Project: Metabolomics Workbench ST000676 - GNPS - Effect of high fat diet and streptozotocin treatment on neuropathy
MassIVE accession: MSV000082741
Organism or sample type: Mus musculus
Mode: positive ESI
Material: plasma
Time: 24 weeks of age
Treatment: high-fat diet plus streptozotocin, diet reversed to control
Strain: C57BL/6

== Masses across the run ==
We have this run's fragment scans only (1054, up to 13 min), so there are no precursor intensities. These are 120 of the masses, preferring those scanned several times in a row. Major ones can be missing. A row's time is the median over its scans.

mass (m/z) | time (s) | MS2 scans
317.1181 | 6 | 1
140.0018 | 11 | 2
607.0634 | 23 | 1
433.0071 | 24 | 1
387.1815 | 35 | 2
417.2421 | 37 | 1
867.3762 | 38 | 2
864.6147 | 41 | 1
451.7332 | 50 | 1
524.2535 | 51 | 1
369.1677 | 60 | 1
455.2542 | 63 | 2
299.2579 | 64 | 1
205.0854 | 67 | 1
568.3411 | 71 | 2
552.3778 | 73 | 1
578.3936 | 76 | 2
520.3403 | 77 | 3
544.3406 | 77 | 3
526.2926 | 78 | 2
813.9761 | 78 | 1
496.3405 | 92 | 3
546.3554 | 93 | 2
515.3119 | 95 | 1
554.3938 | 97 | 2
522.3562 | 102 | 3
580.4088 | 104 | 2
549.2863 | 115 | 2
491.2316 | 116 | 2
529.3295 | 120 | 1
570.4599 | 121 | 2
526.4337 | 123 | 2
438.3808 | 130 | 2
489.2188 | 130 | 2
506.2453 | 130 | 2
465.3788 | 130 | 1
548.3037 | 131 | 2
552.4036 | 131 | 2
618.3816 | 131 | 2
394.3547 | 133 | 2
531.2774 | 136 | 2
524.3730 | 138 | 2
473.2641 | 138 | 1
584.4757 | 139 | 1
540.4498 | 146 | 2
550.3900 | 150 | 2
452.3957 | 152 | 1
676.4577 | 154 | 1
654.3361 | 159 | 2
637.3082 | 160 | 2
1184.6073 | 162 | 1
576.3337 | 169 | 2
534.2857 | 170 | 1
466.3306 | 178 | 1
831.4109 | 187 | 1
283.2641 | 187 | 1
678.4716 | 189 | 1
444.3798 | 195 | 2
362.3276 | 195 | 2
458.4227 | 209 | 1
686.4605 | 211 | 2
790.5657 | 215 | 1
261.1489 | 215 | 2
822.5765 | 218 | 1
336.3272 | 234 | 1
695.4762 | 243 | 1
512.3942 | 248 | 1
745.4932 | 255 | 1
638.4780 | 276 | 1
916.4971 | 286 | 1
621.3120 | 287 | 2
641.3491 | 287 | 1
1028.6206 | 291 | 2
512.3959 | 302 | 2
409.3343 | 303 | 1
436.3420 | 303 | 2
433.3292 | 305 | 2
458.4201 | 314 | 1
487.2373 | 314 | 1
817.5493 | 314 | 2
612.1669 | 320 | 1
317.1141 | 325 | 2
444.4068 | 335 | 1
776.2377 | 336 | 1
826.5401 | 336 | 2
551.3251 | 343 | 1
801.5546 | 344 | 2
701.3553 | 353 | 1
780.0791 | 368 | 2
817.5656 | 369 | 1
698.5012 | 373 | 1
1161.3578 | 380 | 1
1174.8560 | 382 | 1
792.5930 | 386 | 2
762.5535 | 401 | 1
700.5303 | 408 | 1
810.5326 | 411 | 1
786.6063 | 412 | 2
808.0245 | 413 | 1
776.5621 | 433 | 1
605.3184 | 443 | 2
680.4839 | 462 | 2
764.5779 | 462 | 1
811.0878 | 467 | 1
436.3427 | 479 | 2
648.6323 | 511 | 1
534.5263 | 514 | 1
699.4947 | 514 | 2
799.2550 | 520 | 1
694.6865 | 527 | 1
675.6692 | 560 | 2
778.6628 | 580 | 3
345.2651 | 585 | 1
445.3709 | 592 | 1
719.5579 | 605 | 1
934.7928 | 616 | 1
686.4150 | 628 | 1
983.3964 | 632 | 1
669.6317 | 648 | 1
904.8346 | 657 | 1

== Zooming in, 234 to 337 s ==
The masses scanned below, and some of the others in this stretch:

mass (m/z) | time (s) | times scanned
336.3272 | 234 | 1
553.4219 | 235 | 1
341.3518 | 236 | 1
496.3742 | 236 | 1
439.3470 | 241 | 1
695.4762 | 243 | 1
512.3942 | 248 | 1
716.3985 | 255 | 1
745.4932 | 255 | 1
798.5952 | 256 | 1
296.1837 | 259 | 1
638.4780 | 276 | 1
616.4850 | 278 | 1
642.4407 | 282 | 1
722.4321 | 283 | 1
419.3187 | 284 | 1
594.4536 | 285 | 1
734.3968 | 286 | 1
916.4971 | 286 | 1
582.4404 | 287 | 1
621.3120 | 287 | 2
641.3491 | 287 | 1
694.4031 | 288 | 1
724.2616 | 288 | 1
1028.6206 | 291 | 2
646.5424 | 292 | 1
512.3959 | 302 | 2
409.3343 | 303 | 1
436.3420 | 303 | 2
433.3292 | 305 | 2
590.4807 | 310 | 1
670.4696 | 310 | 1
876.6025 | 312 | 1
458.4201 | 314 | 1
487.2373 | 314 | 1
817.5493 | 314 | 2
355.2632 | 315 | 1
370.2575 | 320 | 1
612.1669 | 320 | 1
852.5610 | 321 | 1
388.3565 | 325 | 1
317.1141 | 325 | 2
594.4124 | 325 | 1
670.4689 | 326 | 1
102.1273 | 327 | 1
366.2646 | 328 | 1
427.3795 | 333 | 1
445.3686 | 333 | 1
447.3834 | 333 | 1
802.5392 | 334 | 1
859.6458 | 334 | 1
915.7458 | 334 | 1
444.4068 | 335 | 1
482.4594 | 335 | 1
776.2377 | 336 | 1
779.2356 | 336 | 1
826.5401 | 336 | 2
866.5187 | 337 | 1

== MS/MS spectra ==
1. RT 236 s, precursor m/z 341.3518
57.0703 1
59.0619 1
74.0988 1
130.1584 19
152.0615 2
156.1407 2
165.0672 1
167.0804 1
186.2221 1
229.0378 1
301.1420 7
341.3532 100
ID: Ion C21H45N2O+, likely [M+H]+ of C21H44N2O; structure open. Estimated probability 0.96.
Peaks:
57.0703 C4H9+
130.1584 C8H20N+
186.2221 C12H28N+ loss of C9H17NO
341.3532 precursor
Structure candidates for C21H44N2O [M+H]+, most likely first:
1,1-dibutyl-3-dodecylurea, CCCCCCCCCCCCNC(=O)N(CCCC)CCCC: 0.46
something else: 0.54

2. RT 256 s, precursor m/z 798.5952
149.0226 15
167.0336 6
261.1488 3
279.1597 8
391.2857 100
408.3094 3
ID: Tentative composition C48H80NO8+. Another ion of the same compound would help confirm this. Estimated probability 0.79.
Peaks:
149.0226 C8H5O3+
167.0336 C8H7O4+
279.1597 C16H23O4+
391.2857 C24H39O4+

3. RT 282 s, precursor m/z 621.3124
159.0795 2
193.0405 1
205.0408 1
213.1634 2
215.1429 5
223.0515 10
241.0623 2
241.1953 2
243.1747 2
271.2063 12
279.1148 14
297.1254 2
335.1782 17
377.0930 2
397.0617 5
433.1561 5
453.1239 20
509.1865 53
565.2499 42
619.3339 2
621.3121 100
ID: Ion C33H51O7P2+, likely [M+H]+ of C33H50O7P2; structure open. Estimated probability 0.95.
Peaks:
215.1429 C15H19O+
223.0515 C11H12O3P+
241.1953 C18H25+
243.1747 C17H23O+
271.2063 C19H27O+
397.0617 C17H19O7P2+
433.1561 C19H31O7P2+ loss of C14H20
453.1239 C21H27O7P2+ loss of C12H24
509.1865 C25H35O7P2+ loss of C8H16
565.2499 C29H43O7P2+ loss of C4H8
621.3121 precursor

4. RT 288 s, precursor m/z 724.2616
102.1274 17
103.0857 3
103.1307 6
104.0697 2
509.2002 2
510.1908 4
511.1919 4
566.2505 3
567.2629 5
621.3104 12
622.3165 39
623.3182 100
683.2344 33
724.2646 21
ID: Small ions: 102.1274 C6H16N+.

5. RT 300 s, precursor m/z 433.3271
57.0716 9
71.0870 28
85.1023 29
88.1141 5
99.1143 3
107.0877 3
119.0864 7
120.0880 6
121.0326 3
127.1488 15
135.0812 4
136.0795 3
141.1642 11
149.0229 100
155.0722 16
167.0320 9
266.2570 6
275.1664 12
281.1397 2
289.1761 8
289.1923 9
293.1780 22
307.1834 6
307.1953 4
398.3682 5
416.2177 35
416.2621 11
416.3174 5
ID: Small ions: 141.1642 C10H21+, 127.1488 C9H19+, 119.0864 C9H11+, 85.1023 C6H13+.

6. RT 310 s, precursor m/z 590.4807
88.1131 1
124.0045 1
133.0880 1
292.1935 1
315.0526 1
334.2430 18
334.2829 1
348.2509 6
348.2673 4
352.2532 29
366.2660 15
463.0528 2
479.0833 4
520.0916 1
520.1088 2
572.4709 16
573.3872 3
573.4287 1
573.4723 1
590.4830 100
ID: Ion C33H68NO5S+, likely [M+H]+ of C33H67NO5S; structure open. Estimated probability 0.96.
Peaks:
334.2430 C17H36NO3S+
352.2532 C17H38NO4S+
366.2660 C18H40NO4S+
572.4709 C33H66NO4S+ loss of H2O
590.4830 precursor
Structure candidates for C33H67NO5S [M+H]+, most likely first:
2-(hexadecanoylamino)-3-hydroxyheptadecane-1-sulfonic acid, CCCCCCCCCCCCCCCC(=O)NC(CS(=O)(=O)O)C(O)CCCCCCCCCCCCCC: 0.46
CC(C)CCCCCCCCCCCCC(=O)NC(CS(=O)(=O)O)C(O)CCCCCCCCCCCC(C)C (in silico): 0.04
something else: 0.50

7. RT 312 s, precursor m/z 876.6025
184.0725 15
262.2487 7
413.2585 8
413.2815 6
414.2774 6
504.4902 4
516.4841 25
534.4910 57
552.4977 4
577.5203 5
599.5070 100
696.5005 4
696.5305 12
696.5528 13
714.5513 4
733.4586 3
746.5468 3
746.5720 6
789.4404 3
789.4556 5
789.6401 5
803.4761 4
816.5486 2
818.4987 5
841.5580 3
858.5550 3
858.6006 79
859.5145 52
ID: Tentatively the lipid Hex2Cer 34:2;O3 (C46H85NO14, [M+H]+). Estimated probability 0.68.
Peaks:
413.2815 C30H37O+
414.2774 C29H36NO+
534.4910 C34H64NO3+
577.5203 C37H69O4+
696.5528 C44H74NO5+
746.5720 C41H80NO10+ loss of C5H6O4

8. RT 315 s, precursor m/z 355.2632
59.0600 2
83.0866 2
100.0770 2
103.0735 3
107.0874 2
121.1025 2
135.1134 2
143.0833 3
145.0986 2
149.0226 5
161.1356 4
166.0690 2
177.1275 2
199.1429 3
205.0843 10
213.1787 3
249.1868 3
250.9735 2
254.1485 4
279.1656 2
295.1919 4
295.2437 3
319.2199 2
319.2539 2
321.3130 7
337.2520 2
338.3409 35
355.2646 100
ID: Tentative composition C24H35O2+. The call may need more than this one scan.

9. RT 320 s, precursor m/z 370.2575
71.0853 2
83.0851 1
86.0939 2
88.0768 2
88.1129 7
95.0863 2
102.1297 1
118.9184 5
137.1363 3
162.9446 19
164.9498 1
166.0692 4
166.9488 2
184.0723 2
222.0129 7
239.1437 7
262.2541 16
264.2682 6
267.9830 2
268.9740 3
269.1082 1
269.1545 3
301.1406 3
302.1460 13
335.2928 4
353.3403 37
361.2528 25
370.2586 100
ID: Small ions: 95.0863 C7H11+, 88.1129 C5H14N+, 71.0853 C5H11+.

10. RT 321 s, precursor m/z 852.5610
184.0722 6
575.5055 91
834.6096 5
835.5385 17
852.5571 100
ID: Composition C43H83NO13P+; not identified further. Estimated probability 0.97.
Peaks:
184.0722 C5H15NO4P+
835.5385 C43H80O13P+ loss of NH3
852.5571 precursor

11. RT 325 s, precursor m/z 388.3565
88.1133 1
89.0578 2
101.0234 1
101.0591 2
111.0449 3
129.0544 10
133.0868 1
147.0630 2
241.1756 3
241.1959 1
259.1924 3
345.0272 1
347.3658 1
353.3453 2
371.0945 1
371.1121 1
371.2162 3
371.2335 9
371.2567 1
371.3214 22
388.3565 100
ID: Composition C24H47NNaO+; not identified further. Another ion of the same compound would help confirm this.

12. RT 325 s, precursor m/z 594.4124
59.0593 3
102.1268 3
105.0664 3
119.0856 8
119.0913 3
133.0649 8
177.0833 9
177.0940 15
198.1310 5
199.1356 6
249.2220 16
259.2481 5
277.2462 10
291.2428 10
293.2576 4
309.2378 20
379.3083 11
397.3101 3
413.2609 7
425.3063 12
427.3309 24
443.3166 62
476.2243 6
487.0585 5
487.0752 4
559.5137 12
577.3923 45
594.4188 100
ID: Small ions: 119.0856 C9H11+, 102.1268 C6H16N+.

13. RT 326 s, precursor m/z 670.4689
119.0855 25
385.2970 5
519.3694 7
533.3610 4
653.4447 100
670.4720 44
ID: Ion C40H64NO7+, likely [M+NH4]+ of C40H60O7; structure open. Estimated probability 0.78.
Peaks:
119.0855 C9H11+
519.3694 C31H51O6+ loss of C9H13NO
653.4447 C40H61O7+ loss of NH3
670.4720 precursor

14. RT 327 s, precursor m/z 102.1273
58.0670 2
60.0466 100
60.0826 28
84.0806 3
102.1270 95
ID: Tentative composition C6H16N+. Much of the strong signal is not assigned to this ion.

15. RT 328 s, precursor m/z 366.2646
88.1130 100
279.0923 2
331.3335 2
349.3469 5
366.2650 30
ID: Tentative composition C21H36NO4+. Estimated probability 0.85.
Peaks:
88.1130 C5H14N+
366.2650 precursor

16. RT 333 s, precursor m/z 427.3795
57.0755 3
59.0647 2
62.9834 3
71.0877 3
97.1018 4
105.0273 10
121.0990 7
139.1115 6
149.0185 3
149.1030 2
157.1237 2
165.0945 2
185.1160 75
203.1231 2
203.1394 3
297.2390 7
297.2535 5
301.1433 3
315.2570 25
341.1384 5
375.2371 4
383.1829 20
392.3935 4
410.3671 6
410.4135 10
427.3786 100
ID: Ion C26H51O4+, likely [M+H]+ of C26H50O4; structure open. A better scan would help confirm this. Estimated probability 0.90.
Peaks:
97.1018 C7H13+
139.1115 C9H15O+
185.1160 C10H17O3+
427.3786 precursor
Structure candidates for C26H50O4 [M+H]+, most likely first:
Dioctyl sebacate, CCCCCCCCOC(=O)CCCCCCCCC(=O)OCCCCCCCC: 0.08
bis (2ethylhexyl) sebacate, CCCCC(CC)COC(=O)CCCCCCCCC(=O)OCC(CC)CCCC: 0.06
something else: 0.86

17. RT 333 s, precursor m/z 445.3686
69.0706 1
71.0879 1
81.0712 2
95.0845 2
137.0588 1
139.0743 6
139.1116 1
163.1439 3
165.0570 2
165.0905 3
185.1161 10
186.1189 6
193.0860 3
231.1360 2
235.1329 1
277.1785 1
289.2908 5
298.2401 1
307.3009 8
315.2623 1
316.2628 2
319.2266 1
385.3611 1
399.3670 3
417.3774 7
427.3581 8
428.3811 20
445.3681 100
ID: Tentative composition C29H49O3+. A better scan would help confirm this. Estimated probability 0.82.
Peaks:
69.0706 C5H9+
81.0712 C6H9+
95.0845 C7H11+
137.0588 C8H9O2+
139.0743 C8H11O2+
139.1116 C9H15O+
165.0905 C10H13O2+
185.1161 C10H17O3+
193.0860 C11H13O3+
231.1360 C15H19O2+
235.1329 C14H19O3+
277.1785 C17H25O3+ loss of C12H24
289.2908 C21H37+ loss of C8H12O3
307.3009 C21H39O+ loss of C8H10O2
319.2266 C20H31O3+ loss of C9H18
427.3581 C29H47O2+ loss of H2O
445.3681 precursor

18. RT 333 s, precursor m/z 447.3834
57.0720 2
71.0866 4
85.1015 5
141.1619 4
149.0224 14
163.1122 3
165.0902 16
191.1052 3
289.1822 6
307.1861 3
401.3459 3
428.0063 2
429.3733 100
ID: [M+H]+ of C29H50O3; a weak lead is Tocopherylquinone, CC1=C(C)C(=O)C(CCC(C)(O)CCCC(C)CCCC(C)CCCC(C)C)=C(C)C1=O or something close to it. Estimated probability 0.57.
Peaks:
85.1015 C6H13+
165.0902 C10H13O2+
429.3733 C29H49O2+ loss of H2O

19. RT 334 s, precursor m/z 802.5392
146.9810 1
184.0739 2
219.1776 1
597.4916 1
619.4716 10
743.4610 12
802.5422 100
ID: Probably PC 36:5, C44H78NO8P, as [M+Na]+. Estimated probability 0.86.
Peaks:
146.9810 C2H5NaO4P+
743.4610 C41H69NaO8P+ loss of C3H9N
802.5422 precursor

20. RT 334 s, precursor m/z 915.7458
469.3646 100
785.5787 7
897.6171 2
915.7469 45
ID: Appears at about the same time as scan 18, and together they fit one molecule, C29H50O3, as [M+H]+ there and [2M+Na]+ here. That would make the ion C58H100NaO6+.

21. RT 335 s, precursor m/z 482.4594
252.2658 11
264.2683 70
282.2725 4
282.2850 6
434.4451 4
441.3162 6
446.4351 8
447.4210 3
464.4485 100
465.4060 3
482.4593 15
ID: Tentative: Cer 18:1;O2/12:0 (C30H59NO3, [M+H]+). Double-bond positions are not determined.
Peaks:
264.2683 C18H34N+
464.4485 C30H58NO2+ loss of H2O
482.4593 precursor

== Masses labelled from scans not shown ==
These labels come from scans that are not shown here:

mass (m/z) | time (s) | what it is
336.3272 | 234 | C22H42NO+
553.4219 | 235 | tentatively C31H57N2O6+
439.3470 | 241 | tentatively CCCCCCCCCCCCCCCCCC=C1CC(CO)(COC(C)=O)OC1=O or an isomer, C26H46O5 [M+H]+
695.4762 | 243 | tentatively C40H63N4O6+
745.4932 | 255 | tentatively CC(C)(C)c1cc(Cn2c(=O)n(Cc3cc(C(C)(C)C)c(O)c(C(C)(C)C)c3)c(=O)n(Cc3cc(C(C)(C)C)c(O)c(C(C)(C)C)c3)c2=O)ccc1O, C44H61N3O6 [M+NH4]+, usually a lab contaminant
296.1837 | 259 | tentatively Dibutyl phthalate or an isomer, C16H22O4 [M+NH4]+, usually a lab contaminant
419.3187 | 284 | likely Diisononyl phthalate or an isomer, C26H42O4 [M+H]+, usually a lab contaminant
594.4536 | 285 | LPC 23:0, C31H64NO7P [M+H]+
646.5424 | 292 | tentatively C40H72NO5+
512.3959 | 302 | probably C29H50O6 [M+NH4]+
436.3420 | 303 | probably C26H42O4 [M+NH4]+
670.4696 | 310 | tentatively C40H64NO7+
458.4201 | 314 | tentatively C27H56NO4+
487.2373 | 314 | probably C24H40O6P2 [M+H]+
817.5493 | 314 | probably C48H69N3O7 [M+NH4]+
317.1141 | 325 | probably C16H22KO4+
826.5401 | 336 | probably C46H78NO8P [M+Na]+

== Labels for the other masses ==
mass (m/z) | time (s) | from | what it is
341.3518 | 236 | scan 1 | probably C21H44N2O [M+H]+
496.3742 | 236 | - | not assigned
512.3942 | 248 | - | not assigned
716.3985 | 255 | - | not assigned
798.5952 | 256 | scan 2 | tentatively C48H80NO8+
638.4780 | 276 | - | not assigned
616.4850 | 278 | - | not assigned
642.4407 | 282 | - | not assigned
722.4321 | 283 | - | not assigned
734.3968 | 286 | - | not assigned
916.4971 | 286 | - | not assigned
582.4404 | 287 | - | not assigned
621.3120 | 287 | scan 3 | probably C33H50O7P2 [M+H]+
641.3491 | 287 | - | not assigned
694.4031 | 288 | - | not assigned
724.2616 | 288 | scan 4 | not assigned
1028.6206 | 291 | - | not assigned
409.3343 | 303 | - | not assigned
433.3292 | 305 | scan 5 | not assigned
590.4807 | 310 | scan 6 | probably C33H67NO5S [M+H]+
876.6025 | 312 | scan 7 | tentatively Hex2Cer 34:2;O3, C46H85NO14 [M+H]+
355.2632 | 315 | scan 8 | tentatively C24H35O2+
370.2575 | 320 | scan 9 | not assigned
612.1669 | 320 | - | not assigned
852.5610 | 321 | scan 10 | C43H83NO13P+
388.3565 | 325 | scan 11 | probably C24H47NNaO+
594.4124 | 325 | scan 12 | not assigned
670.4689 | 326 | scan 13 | probably C40H60O7 [M+NH4]+
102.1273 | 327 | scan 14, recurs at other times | tentatively C6H16N+ (the spectrum may be mixed) (perhaps background, or a peak's tail)
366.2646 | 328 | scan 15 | tentatively C21H36NO4+
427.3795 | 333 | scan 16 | probably C26H50O4 [M+H]+
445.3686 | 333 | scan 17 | tentatively C29H49O3+
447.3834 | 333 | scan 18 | tentatively Tocopherylquinone or an isomer, C29H50O3 [M+H]+
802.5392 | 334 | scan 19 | likely PC 36:5, C44H78NO8P [M+Na]+
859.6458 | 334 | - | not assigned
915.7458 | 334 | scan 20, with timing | probably [2M+Na]+ of the molecule that gives 447.3834 (tentatively Tocopherylquinone or an isomer)
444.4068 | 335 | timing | probably [M+NH4]+ of the molecule that gives 427.3795 (C26H50O4)
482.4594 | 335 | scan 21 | tentatively Cer 18:1;O2/12:0 or an isomer, C30H59NO3 [M+H]+
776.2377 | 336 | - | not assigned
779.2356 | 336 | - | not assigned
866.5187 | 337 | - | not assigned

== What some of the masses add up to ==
- At 333 s, 2 masses probably come from one molecule, C26H50O4: 427.3795 [M+H]+ and 444.4068 [M+NH4]+.
- At 333 s, 2 masses probably come from one molecule, tentatively Tocopherylquinone or an isomer (C29H50O3): 447.3834 [M+H]+ and 915.7458 [2M+Na]+.